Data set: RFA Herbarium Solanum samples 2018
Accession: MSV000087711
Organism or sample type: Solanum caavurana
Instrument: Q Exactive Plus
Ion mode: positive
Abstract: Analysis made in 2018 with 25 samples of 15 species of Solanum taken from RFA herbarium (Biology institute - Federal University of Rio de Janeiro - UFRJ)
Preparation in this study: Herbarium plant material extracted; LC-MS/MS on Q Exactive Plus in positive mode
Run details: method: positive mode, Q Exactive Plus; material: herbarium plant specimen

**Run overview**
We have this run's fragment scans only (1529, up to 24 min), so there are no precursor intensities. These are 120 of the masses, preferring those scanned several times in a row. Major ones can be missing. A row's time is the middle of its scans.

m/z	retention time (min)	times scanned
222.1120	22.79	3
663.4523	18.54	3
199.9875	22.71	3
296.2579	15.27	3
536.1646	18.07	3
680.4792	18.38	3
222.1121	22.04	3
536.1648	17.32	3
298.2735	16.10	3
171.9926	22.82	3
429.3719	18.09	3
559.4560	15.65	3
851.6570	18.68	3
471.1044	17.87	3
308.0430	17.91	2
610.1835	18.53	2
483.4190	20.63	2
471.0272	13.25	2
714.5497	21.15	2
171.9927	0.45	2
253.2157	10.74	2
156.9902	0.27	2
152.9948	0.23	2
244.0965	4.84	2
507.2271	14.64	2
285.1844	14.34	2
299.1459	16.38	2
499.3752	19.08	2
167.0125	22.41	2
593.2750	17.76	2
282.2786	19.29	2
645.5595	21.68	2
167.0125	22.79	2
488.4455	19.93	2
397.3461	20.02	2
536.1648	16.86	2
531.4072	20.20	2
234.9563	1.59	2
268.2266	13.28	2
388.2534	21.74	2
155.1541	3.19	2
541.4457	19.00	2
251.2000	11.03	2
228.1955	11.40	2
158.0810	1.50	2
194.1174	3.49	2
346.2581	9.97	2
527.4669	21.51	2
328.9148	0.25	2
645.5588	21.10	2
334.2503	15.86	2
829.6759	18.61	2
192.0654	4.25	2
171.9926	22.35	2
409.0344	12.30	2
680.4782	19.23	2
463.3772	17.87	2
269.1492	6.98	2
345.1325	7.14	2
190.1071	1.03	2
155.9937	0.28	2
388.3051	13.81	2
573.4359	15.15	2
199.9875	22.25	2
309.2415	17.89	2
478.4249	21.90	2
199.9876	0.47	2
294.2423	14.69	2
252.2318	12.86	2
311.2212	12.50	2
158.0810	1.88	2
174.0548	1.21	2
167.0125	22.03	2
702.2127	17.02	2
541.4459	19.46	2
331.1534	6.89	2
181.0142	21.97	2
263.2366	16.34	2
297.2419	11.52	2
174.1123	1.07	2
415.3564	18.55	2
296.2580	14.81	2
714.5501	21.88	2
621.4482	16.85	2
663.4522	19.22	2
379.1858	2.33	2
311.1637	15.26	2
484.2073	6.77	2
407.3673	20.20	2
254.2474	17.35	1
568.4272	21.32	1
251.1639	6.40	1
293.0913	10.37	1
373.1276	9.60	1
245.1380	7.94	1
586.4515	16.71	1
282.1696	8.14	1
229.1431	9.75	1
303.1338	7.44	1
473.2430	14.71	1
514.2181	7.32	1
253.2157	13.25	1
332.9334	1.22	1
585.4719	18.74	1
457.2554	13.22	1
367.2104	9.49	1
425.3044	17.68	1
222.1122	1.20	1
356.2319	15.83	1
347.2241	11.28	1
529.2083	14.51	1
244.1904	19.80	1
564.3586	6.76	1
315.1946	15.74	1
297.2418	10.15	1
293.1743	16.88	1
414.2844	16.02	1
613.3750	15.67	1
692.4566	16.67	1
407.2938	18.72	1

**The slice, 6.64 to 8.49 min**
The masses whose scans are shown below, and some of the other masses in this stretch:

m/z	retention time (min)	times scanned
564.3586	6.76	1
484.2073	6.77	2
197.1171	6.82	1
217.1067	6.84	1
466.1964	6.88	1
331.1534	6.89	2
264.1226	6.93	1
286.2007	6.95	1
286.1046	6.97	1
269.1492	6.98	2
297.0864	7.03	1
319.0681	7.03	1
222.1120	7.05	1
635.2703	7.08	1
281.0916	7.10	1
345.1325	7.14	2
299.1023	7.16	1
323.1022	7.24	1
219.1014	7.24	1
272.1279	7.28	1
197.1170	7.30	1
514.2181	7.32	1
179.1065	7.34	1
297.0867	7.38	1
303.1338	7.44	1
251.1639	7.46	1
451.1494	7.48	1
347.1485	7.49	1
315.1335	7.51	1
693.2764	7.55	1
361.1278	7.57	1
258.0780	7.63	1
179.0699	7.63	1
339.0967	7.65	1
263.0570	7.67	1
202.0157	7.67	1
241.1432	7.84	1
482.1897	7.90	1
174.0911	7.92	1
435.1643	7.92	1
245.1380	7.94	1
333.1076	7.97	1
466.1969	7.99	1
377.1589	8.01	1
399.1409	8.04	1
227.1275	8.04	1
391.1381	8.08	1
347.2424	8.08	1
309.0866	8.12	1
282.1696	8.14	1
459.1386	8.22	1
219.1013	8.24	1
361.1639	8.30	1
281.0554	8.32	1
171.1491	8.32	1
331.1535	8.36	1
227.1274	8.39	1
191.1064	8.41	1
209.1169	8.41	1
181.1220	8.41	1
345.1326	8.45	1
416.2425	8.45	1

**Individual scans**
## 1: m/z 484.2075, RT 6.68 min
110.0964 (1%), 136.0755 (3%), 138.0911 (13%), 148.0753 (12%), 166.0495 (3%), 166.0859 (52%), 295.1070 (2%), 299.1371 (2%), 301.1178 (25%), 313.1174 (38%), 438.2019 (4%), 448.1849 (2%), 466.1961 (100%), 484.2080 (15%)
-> C25H30N3O7+; most likely C25H29N3O7 as [M+H]+. No structure assigned.
Assigned peaks: 138.0911 C8H12NO+ | 148.0753 C9H10NO+ | 166.0859 C9H12NO2+ | 301.1178 C16H17N2O4+ (loss of C9H13NO3) | 313.1174 C17H17N2O4+ (loss of C8H13NO3) | 466.1961 C25H28N3O6+ (loss of H2O) | 484.2080 C25H30N3O7+ precursor

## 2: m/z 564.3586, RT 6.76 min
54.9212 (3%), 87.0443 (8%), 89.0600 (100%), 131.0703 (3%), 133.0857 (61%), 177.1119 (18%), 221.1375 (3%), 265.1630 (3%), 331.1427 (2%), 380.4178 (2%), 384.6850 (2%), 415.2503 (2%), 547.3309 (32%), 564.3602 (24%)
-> C24H50O13, [M+NH4]+: dodecaethylene glycol or an isomer (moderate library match). OCCOCCOCCOCCOCCOCCOCCOCCOCCOCCOCCOCCO.
Assigned peaks: 87.0443 C4H7O2+ | 89.0600 C4H9O2+ | 131.0703 C6H11O3+ | 133.0857 C6H13O3+ | 177.1119 C8H17O4+ | 221.1375 C10H21O5+ | 547.3309 C24H51O13+ (loss of NH3) | 564.3602 C24H54NO13+ precursor

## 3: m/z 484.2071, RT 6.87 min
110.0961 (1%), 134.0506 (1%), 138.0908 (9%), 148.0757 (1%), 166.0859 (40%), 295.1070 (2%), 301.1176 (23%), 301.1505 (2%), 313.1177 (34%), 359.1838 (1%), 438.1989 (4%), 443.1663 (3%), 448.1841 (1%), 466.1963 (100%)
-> C25H30N3O7+; most likely C25H29N3O7 as [M+H]+. No structure assigned.
Assigned peaks: 138.0908 C8H12NO+ | 166.0859 C9H12NO2+ | 301.1176 C16H17N2O4+ (loss of C9H13NO3) | 313.1177 C17H17N2O4+ (loss of C8H13NO3) | 466.1963 C25H28N3O6+ (loss of H2O)

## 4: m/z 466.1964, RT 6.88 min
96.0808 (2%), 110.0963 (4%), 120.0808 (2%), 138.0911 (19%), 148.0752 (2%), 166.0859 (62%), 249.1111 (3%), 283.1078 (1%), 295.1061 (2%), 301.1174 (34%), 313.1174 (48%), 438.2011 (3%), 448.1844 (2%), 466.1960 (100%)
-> Ion formula probably C25H28N3O6+.
Assigned peaks: 110.0963 C7H12N+ | 138.0911 C8H12NO+ | 166.0859 C9H12NO2+ | 249.1111 C14H17O4+ | 301.1174 C16H17N2O4+ (loss of C9H11NO2) | 313.1174 C17H17N2O4+ (loss of C8H11NO2) | 438.2011 C24H28N3O5+ (loss of CO) | 466.1960 C25H28N3O6+ precursor

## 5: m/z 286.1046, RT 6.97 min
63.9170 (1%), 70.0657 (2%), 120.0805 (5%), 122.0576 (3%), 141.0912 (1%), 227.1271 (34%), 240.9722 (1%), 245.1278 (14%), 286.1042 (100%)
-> Ion formula C14H17NNaO4+; adduct and structure open. Another ion of the same compound would help confirm this.

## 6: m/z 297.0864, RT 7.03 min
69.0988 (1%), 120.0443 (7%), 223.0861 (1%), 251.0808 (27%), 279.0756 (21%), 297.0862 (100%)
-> C16H13N2O4+; most likely C16H12N2O4 as [M+H]+. No structure assigned.
Chance of each structure for C16H12N2O4 [M+H]+: Oc1cc2[nH]cc(-c3c[nH]c4cc(O)c(O)cc34)c2cc1O: 0.22 | 2-(5,6-dihydroxy-1H-indol-2-yl)-1H-indole-5,6-diol, Oc1cc2cc(-c3cc4cc(O)c(O)cc4[nH]3)[nH]c2cc1O: 0.04 | other: 0.74
Assigned peaks: 120.0443 C7H6NO+ (loss of C9H7NO3) | 251.0808 C15H11N2O2+ (loss of CH2O2) | 279.0756 C16H11N2O3+ (loss of H2O) | 297.0862 C16H13N2O4+ precursor

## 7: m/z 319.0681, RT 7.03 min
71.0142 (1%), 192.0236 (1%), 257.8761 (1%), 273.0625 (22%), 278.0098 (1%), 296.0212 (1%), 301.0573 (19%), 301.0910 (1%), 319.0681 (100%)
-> Comes out with scan 6, and the two masses fit one molecule, C16H12N2O4, as [M+H]+ there and [M+Na]+ here. So this ion is probably C16H12N2NaO4+.
Assigned peaks: 273.0625 C15H10N2NaO2+ (loss of CH2O2) | 301.0573 C16H10N2NaO3+ (loss of H2O) | 319.0681 C16H12N2NaO4+ precursor

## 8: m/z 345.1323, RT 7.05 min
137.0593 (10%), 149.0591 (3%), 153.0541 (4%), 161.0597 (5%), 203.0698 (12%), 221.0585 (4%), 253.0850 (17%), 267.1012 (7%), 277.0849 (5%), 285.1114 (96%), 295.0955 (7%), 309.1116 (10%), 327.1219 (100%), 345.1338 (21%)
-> C19H21O6+; most likely C19H20O6 as [M+H]+. No structure assigned.
Assigned peaks: 137.0593 C8H9O2+ | 161.0597 C10H9O2+ (loss of C9H12O4) | 203.0698 C12H11O3+ (loss of C7H10O3) | 253.0850 C16H13O3+ (loss of C3H8O3) | 267.1012 C17H15O3+ (loss of C2H6O3) | 277.0849 C18H13O3+ | 285.1114 C17H17O4+ (loss of C2H4O2) | 295.0955 C18H15O4+ | 309.1116 C19H17O4+ (loss of 2 H2O) | 327.1219 C19H19O5+ (loss of H2O) | 345.1338 C19H21O6+ precursor

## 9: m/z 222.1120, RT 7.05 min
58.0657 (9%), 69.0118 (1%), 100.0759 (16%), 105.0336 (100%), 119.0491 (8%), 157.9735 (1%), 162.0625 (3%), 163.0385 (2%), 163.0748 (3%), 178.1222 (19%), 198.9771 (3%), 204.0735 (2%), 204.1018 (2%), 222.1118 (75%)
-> Ion formula probably C12H16NO3+. This spectrum alone may not be enough to confirm it.
Assigned peaks: 58.0657 C3H8N+ (loss of C9H8O3) | 100.0759 C5H10NO+ (loss of C7H6O2) | 105.0336 C7H5O+ (loss of C5H11NO2) | 119.0491 C8H7O+ (loss of C4H9NO2) | 178.1222 C11H16NO+ (loss of CO2) | 222.1118 C12H16NO3+ precursor

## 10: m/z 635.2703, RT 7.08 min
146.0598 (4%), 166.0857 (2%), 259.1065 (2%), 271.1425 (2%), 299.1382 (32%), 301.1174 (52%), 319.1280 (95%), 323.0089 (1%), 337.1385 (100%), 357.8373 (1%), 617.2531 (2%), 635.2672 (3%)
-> Candidate ion formulas, none certain: C33H39N4O9+ 0.10.

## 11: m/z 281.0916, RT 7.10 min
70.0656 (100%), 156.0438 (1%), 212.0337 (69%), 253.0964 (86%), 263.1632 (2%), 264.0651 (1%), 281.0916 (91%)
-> Ion formula C16H13N2O3+; adduct and structure open. Another ion of the same compound would help confirm this.
Assigned peaks: 253.0964 C15H13N2O2+ (loss of CO) | 281.0916 C16H13N2O3+ precursor

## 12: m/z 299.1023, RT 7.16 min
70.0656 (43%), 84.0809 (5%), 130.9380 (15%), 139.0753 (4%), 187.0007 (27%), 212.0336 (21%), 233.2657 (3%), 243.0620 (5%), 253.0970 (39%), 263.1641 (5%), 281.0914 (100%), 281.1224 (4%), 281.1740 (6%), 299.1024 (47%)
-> C16H15N2O4+; most likely C16H14N2O4 as [M+H]+. No structure assigned.
Chance of each structure for C16H14N2O4 [M+H]+: amlexanox, CC(C)c1ccc2oc3nc(N)c(C(=O)O)cc3c(=O)c2c1: 0.33 | other: 0.67
Assigned peaks: 70.0656 C4H8N+ | 253.0970 C15H13N2O2+ (loss of CH2O2) | 281.0914 C16H13N2O3+ (loss of H2O) | 299.1024 C16H15N2O4+ precursor

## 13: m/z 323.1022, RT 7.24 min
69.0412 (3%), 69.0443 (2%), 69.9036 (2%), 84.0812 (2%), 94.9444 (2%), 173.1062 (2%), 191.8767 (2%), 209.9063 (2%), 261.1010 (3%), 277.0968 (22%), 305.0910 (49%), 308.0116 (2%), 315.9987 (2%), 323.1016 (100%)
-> C18H15N2O4+; most likely C18H14N2O4 as [M+H]+. No structure assigned.
Assigned peaks: 277.0968 C17H13N2O2+ (loss of CH2O2) | 305.0910 C18H13N2O3+ (loss of H2O) | 323.1016 C18H15N2O4+ precursor

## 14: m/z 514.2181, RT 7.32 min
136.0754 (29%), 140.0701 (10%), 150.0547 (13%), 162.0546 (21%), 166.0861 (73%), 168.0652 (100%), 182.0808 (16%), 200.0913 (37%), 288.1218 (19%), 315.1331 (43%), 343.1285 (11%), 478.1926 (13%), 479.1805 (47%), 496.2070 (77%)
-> Candidate ion formulas, none certain: C26H32N3O8+ 0.53. The first would be C26H31N3O8 as [M+H]+. If C26H32N3O8+: fragments: 496.2070 C26H30N3O7+, 479.1805 C26H27N2O7+, 343.1285 C18H19N2O5+, 315.1331 C17H19N2O4+, 288.1218 C16H18NO4+, 200.0913 C9H14NO4+, 182.0808 C9H12NO3+, 168.0652 C8H10NO3+, 166.0861 C9H12NO2+, 162.0546 C9H8NO2+, 150.0547 C8H8NO2+, 140.0701 C7H10NO2+, 136.0754 C8H10NO+. Precursor loses H2O to 496.2070, H2O + NH3 to 479.1805.

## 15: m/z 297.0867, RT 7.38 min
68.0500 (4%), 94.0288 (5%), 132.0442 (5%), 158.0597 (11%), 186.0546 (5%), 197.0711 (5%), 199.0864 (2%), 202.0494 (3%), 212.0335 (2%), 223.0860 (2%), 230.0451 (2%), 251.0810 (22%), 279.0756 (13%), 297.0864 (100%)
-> C16H13N2O4+; most likely C16H12N2O4 as [M+H]+. No structure assigned.
Assigned peaks: 68.0500 C4H6N+ | 94.0288 C5H4NO+ | 132.0442 C8H6NO+ (loss of C8H7NO3) | 158.0597 C10H8NO+ (loss of C6H5NO3) | 186.0546 C11H8NO2+ (loss of C5H5NO2) | 197.0711 C12H9N2O+ (loss of C4H4O3) | 199.0864 C12H11N2O+ (loss of C4H2O3) | 202.0494 C11H8NO3+ (loss of C5H5NO) | 223.0860 C14H11N2O+ (loss of C2H2O3) | 230.0451 C12H8NO4+ (loss of C4H5N) | 251.0810 C15H11N2O2+ (loss of CH2O2) | 279.0756 C16H11N2O3+ (loss of H2O) | 297.0864 C16H13N2O4+ precursor

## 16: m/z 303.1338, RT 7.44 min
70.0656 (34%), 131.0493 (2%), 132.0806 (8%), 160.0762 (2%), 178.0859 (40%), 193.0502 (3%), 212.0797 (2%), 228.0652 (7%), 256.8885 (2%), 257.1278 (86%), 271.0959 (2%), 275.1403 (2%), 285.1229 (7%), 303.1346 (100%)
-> C16H19N2O4+; most likely C16H18N2O4 as [M+H]+. No structure assigned.
Chance of each structure for C16H18N2O4 [M+H]+: O=C(O)CN1C(=O)C2CCCN2C(=O)C1Cc1ccccc1 (in silico): 0.16 | other: 0.84
Assigned peaks: 70.0656 C4H8N+ | 132.0806 C9H10N+ (loss of C7H9NO4) | 178.0859 C10H12NO2+ (loss of C6H7NO2) | 228.0652 C13H10NO3+ (loss of C3H9NO) | 257.1278 C15H17N2O2+ (loss of CH2O2) | 285.1229 C16H17N2O3+ (loss of H2O) | 303.1346 C16H19N2O4+ precursor

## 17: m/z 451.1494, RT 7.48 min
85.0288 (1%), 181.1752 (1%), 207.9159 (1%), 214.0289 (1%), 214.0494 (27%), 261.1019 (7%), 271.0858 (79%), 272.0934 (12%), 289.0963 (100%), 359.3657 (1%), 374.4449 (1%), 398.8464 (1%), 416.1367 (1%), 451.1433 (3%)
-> Ion formula probably C24H23N2O7+.
Assigned peaks: 214.0494 C12H8NO3+ | 261.1019 C17H13N2O+ (loss of C7H10O6) | 271.0858 C18H11N2O+ (loss of C6H12O6) | 272.0934 C18H12N2O+• | 289.0963 C18H13N2O2+ (loss of C6H10O5)

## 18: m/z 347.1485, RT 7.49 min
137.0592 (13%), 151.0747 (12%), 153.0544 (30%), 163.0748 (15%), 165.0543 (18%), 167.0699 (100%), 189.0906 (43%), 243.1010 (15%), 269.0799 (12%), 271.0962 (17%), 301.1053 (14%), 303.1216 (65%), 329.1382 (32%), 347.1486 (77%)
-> C19H23O6+; most likely C19H22O6 as [M+H]+. No structure assigned.
Assigned peaks: 137.0592 C8H9O2+ | 151.0747 C9H11O2+ (loss of C10H12O4) | 153.0544 C8H9O3+ (loss of C11H14O3) | 163.0748 C10H11O2+ (loss of C9H12O4) | 165.0543 C9H9O3+ (loss of C10H14O3) | 167.0699 C9H11O3+ (loss of C10H12O3) | 189.0906 C12H13O2+ (loss of C7H10O4) | 243.1010 C15H15O3+ (loss of C4H8O3) | 269.0799 C16H13O4+ | 271.0962 C16H15O4+ (loss of C3H8O2) | 303.1216 C17H19O5+ (loss of C2H4O) | 329.1382 C19H21O5+ (loss of H2O) | 347.1486 C19H23O6+ precursor

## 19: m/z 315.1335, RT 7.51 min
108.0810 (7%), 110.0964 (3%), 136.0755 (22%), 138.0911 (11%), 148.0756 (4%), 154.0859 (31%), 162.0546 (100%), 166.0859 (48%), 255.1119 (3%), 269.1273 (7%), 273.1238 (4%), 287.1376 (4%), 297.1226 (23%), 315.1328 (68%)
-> C17H19N2O4+; most likely C17H18N2O4 as [M+H]+. No structure assigned.
Assigned peaks: 108.0810 C7H10N+ | 136.0755 C8H10NO+ (loss of C9H9NO3) | 138.0911 C8H12NO+ (loss of C9H7NO3) | 154.0859 C8H12NO2+ (loss of C9H7NO2) | 162.0546 C9H8NO2+ (loss of C8H11NO2) | 166.0859 C9H12NO2+ (loss of C8H7NO2) | 269.1273 C16H17N2O2+ (loss of CH2O2) | 297.1226 C17H17N2O3+ (loss of H2O) | 315.1328 C17H19N2O4+ precursor

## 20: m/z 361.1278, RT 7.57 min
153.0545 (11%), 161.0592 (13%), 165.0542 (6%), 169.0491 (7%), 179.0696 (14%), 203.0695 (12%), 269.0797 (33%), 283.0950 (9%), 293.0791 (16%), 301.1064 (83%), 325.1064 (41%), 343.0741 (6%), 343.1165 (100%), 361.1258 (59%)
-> C19H21O7+; most likely C19H20O7 as [M+H]+. No structure assigned.
Assigned peaks: 153.0545 C8H9O3+ | 161.0592 C10H9O2+ | 165.0542 C9H9O3+ (loss of C10H12O4) | 169.0491 C8H9O4+ (loss of C11H12O3) | 179.0696 C10H11O3+ (loss of C9H10O4) | 203.0695 C12H11O3+ (loss of C7H10O4) | 269.0797 C16H13O4+ (loss of C3H8O3) | 301.1064 C17H17O5+ (loss of C2H4O2) | 325.1064 C19H17O5+ (loss of 2 H2O) | 343.1165 C19H19O6+ (loss of H2O) | 361.1258 C19H21O7+ precursor

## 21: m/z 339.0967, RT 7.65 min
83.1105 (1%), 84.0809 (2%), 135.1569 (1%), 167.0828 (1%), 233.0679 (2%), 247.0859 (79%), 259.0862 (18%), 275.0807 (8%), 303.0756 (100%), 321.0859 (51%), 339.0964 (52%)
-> C18H15N2O5+; most likely C18H14N2O5 as [M+H]+. No structure assigned.
Chance of each structure for C18H14N2O5 [M+H]+: pyrazolofluostatin C, CC1c2n[nH]c3c(O)c4c(c(c23)C(O)C1O)C(=O)c1cccc(O)c1-4: 0.11 | other: 0.89
Assigned peaks: 247.0859 C16H11N2O+ (loss of C2H4O4) | 259.0862 C17H11N2O+ (loss of CH4O4) | 275.0807 C17H11N2O2+ (loss of CH2O2 + H2O) | 303.0756 C18H11N2O3+ (loss of 2 H2O) | 321.0859 C18H13N2O4+ (loss of H2O) | 339.0964 C18H15N2O5+ precursor

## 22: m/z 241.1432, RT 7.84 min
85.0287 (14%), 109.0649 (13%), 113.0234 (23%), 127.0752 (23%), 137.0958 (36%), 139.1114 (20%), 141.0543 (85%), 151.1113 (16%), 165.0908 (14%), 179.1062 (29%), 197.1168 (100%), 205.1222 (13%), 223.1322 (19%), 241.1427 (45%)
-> Ion formula C13H21O4+; adduct and structure open.
Assigned peaks: 85.0287 C4H5O2+ (loss of C9H16O2) | 109.0649 C7H9O+ (loss of C6H12O3) | 113.0234 C5H5O3+ (loss of C8H16O) | 127.0752 C7H11O2+ (loss of C6H10O2) | 137.0958 C9H13O+ (loss of C4H8O3) | 139.1114 C9H15O+ (loss of C4H6O3) | 141.0543 C7H9O3+ (loss of C6H12O) | 151.1113 C10H15O+ (loss of C3H6O3) | 165.0908 C10H13O2+ (loss of C3H8O2) | 179.1062 C11H15O2+ (loss of C2H6O2) | 197.1168 C11H17O3+ (loss of C2H4O) | 205.1222 C13H17O2+ (loss of 2 H2O) | 223.1322 C13H19O3+ (loss of H2O) | 241.1427 C13H21O4+ precursor

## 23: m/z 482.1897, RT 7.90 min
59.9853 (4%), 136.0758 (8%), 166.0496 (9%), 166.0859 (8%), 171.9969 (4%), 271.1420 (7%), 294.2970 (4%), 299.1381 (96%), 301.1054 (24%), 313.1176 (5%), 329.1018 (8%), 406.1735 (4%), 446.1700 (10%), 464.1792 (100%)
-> Precursor loses H2O to 464.1792. Small ions: 136.0758 C8H10NO+.

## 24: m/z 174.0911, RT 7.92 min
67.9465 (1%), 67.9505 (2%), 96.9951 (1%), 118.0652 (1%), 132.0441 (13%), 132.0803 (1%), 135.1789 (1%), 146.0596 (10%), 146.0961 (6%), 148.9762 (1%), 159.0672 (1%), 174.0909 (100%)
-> Ion formula C11H12NO+; adduct and structure open.
Assigned peaks: 118.0652 C8H8N+ (loss of C3H4O) | 132.0441 C8H6NO+ (loss of C3H6) | 132.0803 C9H10N+ (loss of C2H2O) | 146.0596 C9H8NO+ (loss of C2H4) | 146.0961 C10H12N+ (loss of CO) | 174.0909 C11H12NO+ precursor

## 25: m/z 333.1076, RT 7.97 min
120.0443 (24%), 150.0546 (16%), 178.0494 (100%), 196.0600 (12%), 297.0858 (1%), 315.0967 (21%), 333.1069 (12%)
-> Ion formula C16H17N2O6+; adduct and structure open.
Assigned peaks: 120.0443 C7H6NO+ | 150.0546 C8H8NO2+ (loss of C8H9NO4) | 178.0494 C9H8NO3+ (loss of C7H9NO3) | 196.0600 C9H10NO4+ (loss of C7H7NO2) | 315.0967 C16H15N2O5+ (loss of H2O) | 333.1069 C16H17N2O6+ precursor

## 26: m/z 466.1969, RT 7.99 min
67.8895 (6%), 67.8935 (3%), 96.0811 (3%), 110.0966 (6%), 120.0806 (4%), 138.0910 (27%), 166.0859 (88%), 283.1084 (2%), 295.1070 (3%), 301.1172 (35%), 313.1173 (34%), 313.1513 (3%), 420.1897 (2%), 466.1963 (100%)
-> Ion formula probably C25H28N3O6+.
Assigned peaks: 110.0966 C7H12N+ | 120.0806 C8H10N+ | 138.0910 C8H12NO+ | 166.0859 C9H12NO2+ | 301.1172 C16H17N2O4+ (loss of C9H11NO2) | 313.1173 C17H17N2O4+ (loss of C8H11NO2) | 466.1963 C25H28N3O6+ precursor

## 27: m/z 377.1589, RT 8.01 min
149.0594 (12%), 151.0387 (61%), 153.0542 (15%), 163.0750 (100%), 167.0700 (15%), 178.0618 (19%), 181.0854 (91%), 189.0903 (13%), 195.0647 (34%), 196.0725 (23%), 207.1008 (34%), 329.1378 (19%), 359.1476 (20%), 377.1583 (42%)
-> C20H25O7+; most likely C20H24O7 as [M+H]+. No structure assigned.
Chance of each structure for C20H24O7 [M+H]+: COc1cc(C(=O)C(CO)Oc2ccc(CCCO)cc2OC)ccc1O (in silico): 0.14 | other: 0.86
Assigned peaks: 149.0594 C9H9O2+ | 151.0387 C8H7O3+ | 153.0542 C8H9O3+ | 163.0750 C10H11O2+ | 167.0700 C9H11O3+ | 178.0618 C10H10O3+• | 181.0854 C10H13O3+ (loss of C10H12O4) | 189.0903 C12H13O2+ (loss of C8H12O5) | 195.0647 C10H11O4+ (loss of C10H14O3) | 196.0725 C10H12O4+• | 207.1008 C12H15O3+ (loss of C8H10O4) | 329.1378 C19H21O5+ (loss of CH4O2) | 359.1476 C20H23O6+ (loss of H2O) | 377.1583 C20H25O7+ precursor

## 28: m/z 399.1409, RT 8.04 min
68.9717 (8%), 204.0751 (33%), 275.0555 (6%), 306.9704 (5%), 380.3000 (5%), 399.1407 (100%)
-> Comes out with scan 27, and the two masses fit one molecule, C20H24O7, as [M+H]+ there and [M+Na]+ here. The ion is then C20H24NaO7+.
Assigned peaks: 204.0751 C10H13NaO3+• | 275.0555 C14H11O6+ (loss of C6H13NaO) | 399.1407 C20H24NaO7+ precursor

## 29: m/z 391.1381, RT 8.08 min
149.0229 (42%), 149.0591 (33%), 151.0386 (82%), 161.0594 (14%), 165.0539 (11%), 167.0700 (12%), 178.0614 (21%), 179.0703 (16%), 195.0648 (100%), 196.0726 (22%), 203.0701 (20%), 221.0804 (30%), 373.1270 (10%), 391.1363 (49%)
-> C20H23O8+; most likely C20H22O8 as [M+H]+. No structure assigned.
Assigned peaks: 149.0229 C8H5O3+ | 149.0591 C9H9O2+ | 151.0386 C8H7O3+ | 161.0594 C10H9O2+ | 165.0539 C9H9O3+ | 167.0700 C9H11O3+ | 178.0614 C10H10O3+• | 179.0703 C10H11O3+ | 195.0648 C10H11O4+ (loss of C10H12O4) | 196.0726 C10H12O4+• | 203.0701 C12H11O3+ (loss of C8H12O5) | 221.0804 C12H13O4+ (loss of C8H10O4) | 373.1270 C20H21O7+ (loss of H2O) | 391.1363 C20H23O8+ precursor

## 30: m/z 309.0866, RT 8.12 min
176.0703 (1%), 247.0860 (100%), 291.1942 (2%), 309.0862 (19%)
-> C17H13N2O4+; most likely C17H12N2O4 as [M+H]+. No structure assigned.
Assigned peaks: 247.0860 C16H11N2O+ (loss of CH2O3) | 309.0862 C17H13N2O4+ precursor

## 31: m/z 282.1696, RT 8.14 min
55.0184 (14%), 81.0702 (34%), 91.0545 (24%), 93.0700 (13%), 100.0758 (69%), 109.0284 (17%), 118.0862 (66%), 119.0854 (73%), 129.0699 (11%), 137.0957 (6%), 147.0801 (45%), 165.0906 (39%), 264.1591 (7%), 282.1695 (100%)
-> C15H24NO4+; most likely C15H23NO4 as [M+H]+. No structure assigned.
Assigned peaks: 55.0184 C3H3O+ | 81.0702 C6H9+ | 91.0545 C7H7+ (loss of C8H17NO4) | 93.0700 C7H9+ (loss of C8H15NO4) | 100.0758 C5H10NO+ (loss of C10H14O3) | 109.0284 C6H5O2+ (loss of C9H19NO2) | 118.0862 C5H12NO2+ (loss of C10H12O2) | 119.0854 C9H11+ (loss of C6H13NO4) | 129.0699 C10H9+ | 137.0957 C9H13O+ (loss of C6H11NO3) | 147.0801 C10H11O+ (loss of C5H13NO3) | 165.0906 C10H13O2+ (loss of C5H11NO2) | 264.1591 C15H22NO3+ (loss of H2O) | 282.1695 C15H24NO4+ precursor

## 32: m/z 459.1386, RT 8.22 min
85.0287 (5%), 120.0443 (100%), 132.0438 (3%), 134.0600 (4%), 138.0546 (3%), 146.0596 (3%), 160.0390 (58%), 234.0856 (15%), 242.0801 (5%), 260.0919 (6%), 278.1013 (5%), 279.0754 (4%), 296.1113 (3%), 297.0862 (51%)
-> C22H23N2O9+; most likely C22H22N2O9 as [M+H]+. No structure assigned. Likely class: Benzene and substituted derivatives.
Assigned peaks: 85.0287 C4H5O2+ | 120.0443 C7H6NO+ | 160.0390 C9H6NO2+ | 242.0801 C14H12NO3+ | 260.0919 C14H14NO4+ (loss of C8H9NO5) | 278.1013 C14H16NO5+ (loss of C8H7NO4) | 297.0862 C16H13N2O4+ (loss of C6H10O5)

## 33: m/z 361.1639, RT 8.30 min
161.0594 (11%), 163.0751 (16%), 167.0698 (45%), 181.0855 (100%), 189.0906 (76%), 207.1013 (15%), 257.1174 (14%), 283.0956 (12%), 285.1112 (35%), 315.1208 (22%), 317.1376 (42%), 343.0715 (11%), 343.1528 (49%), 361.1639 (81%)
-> Ion formula C20H25O6+; adduct and structure open.
Assigned peaks: 161.0594 C10H9O2+ | 163.0751 C10H11O2+ (loss of C10H14O4) | 167.0698 C9H11O3+ (loss of C11H14O3) | 181.0855 C10H13O3+ (loss of C10H12O3) | 189.0906 C12H13O2+ (loss of C8H12O4) | 207.1013 C12H15O3+ (loss of C8H10O3) | 257.1174 C16H17O3+ (loss of C4H8O3) | 283.0956 C17H15O4+ | 285.1112 C17H17O4+ (loss of C3H8O2) | 317.1376 C18H21O5+ (loss of C2H4O) | 343.1528 C20H23O5+ (loss of H2O) | 361.1639 C20H25O6+ precursor

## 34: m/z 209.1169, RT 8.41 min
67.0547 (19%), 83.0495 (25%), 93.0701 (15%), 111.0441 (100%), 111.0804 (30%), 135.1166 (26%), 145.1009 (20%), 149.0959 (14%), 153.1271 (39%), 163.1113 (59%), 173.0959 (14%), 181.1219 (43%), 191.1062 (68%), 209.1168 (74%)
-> Ion formula C12H17O3+; adduct and structure open.
Assigned peaks: 67.0547 C5H7+ (loss of C7H10O3) | 83.0495 C5H7O+ (loss of C7H10O2) | 93.0701 C7H9+ (loss of C5H8O3) | 111.0441 C6H7O2+ (loss of C6H10O) | 111.0804 C7H11O+ (loss of C5H6O2) | 135.1166 C10H15+ (loss of C2H2O3) | 145.1009 C11H13+ (loss of CH2O2 + H2O) | 149.0959 C10H13O+ (loss of C2H4O2) | 153.1271 C10H17O+ (loss of C2O2) | 163.1113 C11H15O+ (loss of CH2O2) | 173.0959 C12H13O+ (loss of 2 H2O) | 181.1219 C11H17O2+ (loss of CO) | 191.1062 C12H15O2+ (loss of H2O) | 209.1168 C12H17O3+ precursor

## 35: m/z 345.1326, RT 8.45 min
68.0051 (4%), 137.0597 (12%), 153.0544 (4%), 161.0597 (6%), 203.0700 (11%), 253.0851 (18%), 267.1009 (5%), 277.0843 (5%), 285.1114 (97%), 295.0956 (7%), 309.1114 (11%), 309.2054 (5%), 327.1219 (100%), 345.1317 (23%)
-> C19H21O6+; most likely C19H20O6 as [M+H]+. No structure assigned.
Assigned peaks: 137.0597 C8H9O2+ | 153.0544 C8H9O3+ (loss of C11H12O3) | 161.0597 C10H9O2+ (loss of C9H12O4) | 203.0700 C12H11O3+ (loss of C7H10O3) | 253.0851 C16H13O3+ (loss of C3H8O3) | 267.1009 C17H15O3+ (loss of C2H6O3) | 285.1114 C17H17O4+ (loss of C2H4O2) | 295.0956 C18H15O4+ | 309.1114 C19H17O4+ (loss of 2 H2O) | 327.1219 C19H19O5+ (loss of H2O) | 345.1317 C19H21O6+ precursor

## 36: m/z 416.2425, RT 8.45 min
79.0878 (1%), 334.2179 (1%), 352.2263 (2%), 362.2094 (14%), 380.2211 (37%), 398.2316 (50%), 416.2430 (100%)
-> C24H34NO5+; most likely C24H33NO5 as [M+H]+. No structure assigned.
Chance of each structure for C24H33NO5 [M+H]+: CC12CCC(O)CC1CCC1C2C(=O)C(O)C2(C)C(c3ccc(=O)[nH]c3)CCC12O: 0.10 | CC12CCC3C(CCC4(O)CC(O)CCC34C=O)C1(O)CCC2c1ccc(=O)[nH]c1: 0.04 | other: 0.86
Assigned peaks: 362.2094 C21H30O5+• | 380.2211 C24H30NO3+ (loss of 2 H2O) | 398.2316 C24H32NO4+ (loss of H2O) | 416.2430 C24H34NO5+ precursor

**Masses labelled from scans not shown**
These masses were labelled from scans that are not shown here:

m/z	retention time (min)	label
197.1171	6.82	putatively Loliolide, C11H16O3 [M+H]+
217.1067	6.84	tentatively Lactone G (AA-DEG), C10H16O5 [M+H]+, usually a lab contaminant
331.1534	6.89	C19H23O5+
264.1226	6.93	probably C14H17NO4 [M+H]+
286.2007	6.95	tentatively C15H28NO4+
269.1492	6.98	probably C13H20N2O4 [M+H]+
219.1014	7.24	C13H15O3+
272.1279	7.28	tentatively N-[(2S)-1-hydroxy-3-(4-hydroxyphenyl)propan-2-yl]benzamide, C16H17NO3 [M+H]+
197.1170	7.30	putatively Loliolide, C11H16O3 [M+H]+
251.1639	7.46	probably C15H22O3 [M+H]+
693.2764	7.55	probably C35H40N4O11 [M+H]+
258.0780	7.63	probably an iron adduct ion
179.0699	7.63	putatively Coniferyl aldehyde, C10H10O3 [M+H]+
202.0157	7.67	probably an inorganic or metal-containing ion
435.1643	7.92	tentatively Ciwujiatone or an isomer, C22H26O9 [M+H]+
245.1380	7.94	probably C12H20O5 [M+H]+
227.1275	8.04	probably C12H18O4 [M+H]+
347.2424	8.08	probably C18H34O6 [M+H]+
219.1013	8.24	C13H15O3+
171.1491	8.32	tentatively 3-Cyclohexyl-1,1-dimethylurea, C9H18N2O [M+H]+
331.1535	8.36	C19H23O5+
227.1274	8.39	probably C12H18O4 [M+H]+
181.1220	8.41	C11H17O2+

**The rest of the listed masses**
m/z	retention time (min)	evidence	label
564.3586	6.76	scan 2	tentatively dodecaethylene glycol or an isomer, C24H50O13 [M+NH4]+, usually a lab contaminant
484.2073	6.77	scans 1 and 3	probably C25H29N3O7 [M+H]+
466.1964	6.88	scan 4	tentatively C25H28N3O6+
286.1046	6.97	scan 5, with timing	probably [M+Na]+ of the molecule that gives 264.1226 (C14H17NO4)
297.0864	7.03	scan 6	probably C16H12N2O4 [M+H]+
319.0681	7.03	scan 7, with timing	probably [M+Na]+ of the molecule that gives 297.0864 (C16H12N2O4)
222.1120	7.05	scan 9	tentatively C12H16NO3+
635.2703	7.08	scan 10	unknown
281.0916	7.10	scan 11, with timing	probably [M+H-H2O]+ of the molecule that gives 299.1023 (C16H14N2O4)
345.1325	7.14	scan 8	probably C19H20O6 [M+H]+
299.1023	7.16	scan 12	probably C16H14N2O4 [M+H]+
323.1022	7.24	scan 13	probably C18H14N2O4 [M+H]+
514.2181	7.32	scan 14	unknown
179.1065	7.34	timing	probably [M+H-H2O]+ of the molecule that gives 197.1170 (putatively Loliolide)
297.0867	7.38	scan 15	probably C16H12N2O4 [M+H]+
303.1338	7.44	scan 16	probably C16H18N2O4 [M+H]+
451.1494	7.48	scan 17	tentatively C24H23N2O7+
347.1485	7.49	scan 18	probably C19H22O6 [M+H]+
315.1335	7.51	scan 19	probably C17H18N2O4 [M+H]+
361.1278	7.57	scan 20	probably C19H20O7 [M+H]+
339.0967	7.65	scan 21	probably C18H14N2O5 [M+H]+
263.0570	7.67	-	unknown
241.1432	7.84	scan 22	C13H21O4+
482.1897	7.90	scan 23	unknown
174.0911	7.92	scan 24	C11H12NO+
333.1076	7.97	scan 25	C16H17N2O6+
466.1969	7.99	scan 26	tentatively C25H28N3O6+
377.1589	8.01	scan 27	probably C20H24O7 [M+H]+
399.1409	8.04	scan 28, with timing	probably [M+Na]+ of the molecule that gives 377.1589 (C20H24O7)
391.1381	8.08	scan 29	probably C20H22O8 [M+H]+
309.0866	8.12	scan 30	probably C17H12N2O4 [M+H]+
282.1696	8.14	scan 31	probably C15H23NO4 [M+H]+
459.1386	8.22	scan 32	probably C22H22N2O9 [M+H]+
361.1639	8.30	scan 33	C20H25O6+
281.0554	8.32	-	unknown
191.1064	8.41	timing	probably [M+H-2H2O]+ of the molecule that gives 227.1274 (C12H18O4)
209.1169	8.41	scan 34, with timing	probably [M+H-H2O]+ of the molecule that gives 227.1274 (C12H18O4)
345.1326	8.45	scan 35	probably C19H20O6 [M+H]+
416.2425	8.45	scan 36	probably C24H33NO5 [M+H]+

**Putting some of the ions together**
- At 6.93 min, 2 masses probably come from one molecule, C14H17NO4: 264.1226 [M+H]+ and 286.1046 [M+Na]+.
- At 7.03 min, 2 masses probably come from one molecule, C16H12N2O4: 297.0864 [M+H]+ and 319.0681 [M+Na]+.
- At 7.16 min, 2 masses probably come from one molecule, C16H14N2O4: 299.1023 [M+H]+ and 281.0916 [M+H-H2O]+.
- At 7.30 min, 2 masses probably come from one molecule, putatively Loliolide (C11H16O3): 197.1170 [M+H]+ and 179.1065 [M+H-H2O]+.
- At 8.01 min, 2 masses probably come from one molecule, C20H24O7: 377.1589 [M+H]+ and 399.1409 [M+Na]+.
- At 8.39 min, 3 masses probably come from one molecule, C12H18O4: 227.1274 [M+H]+, 209.1169 [M+H-H2O]+ and 191.1064 [M+H-2H2O]+.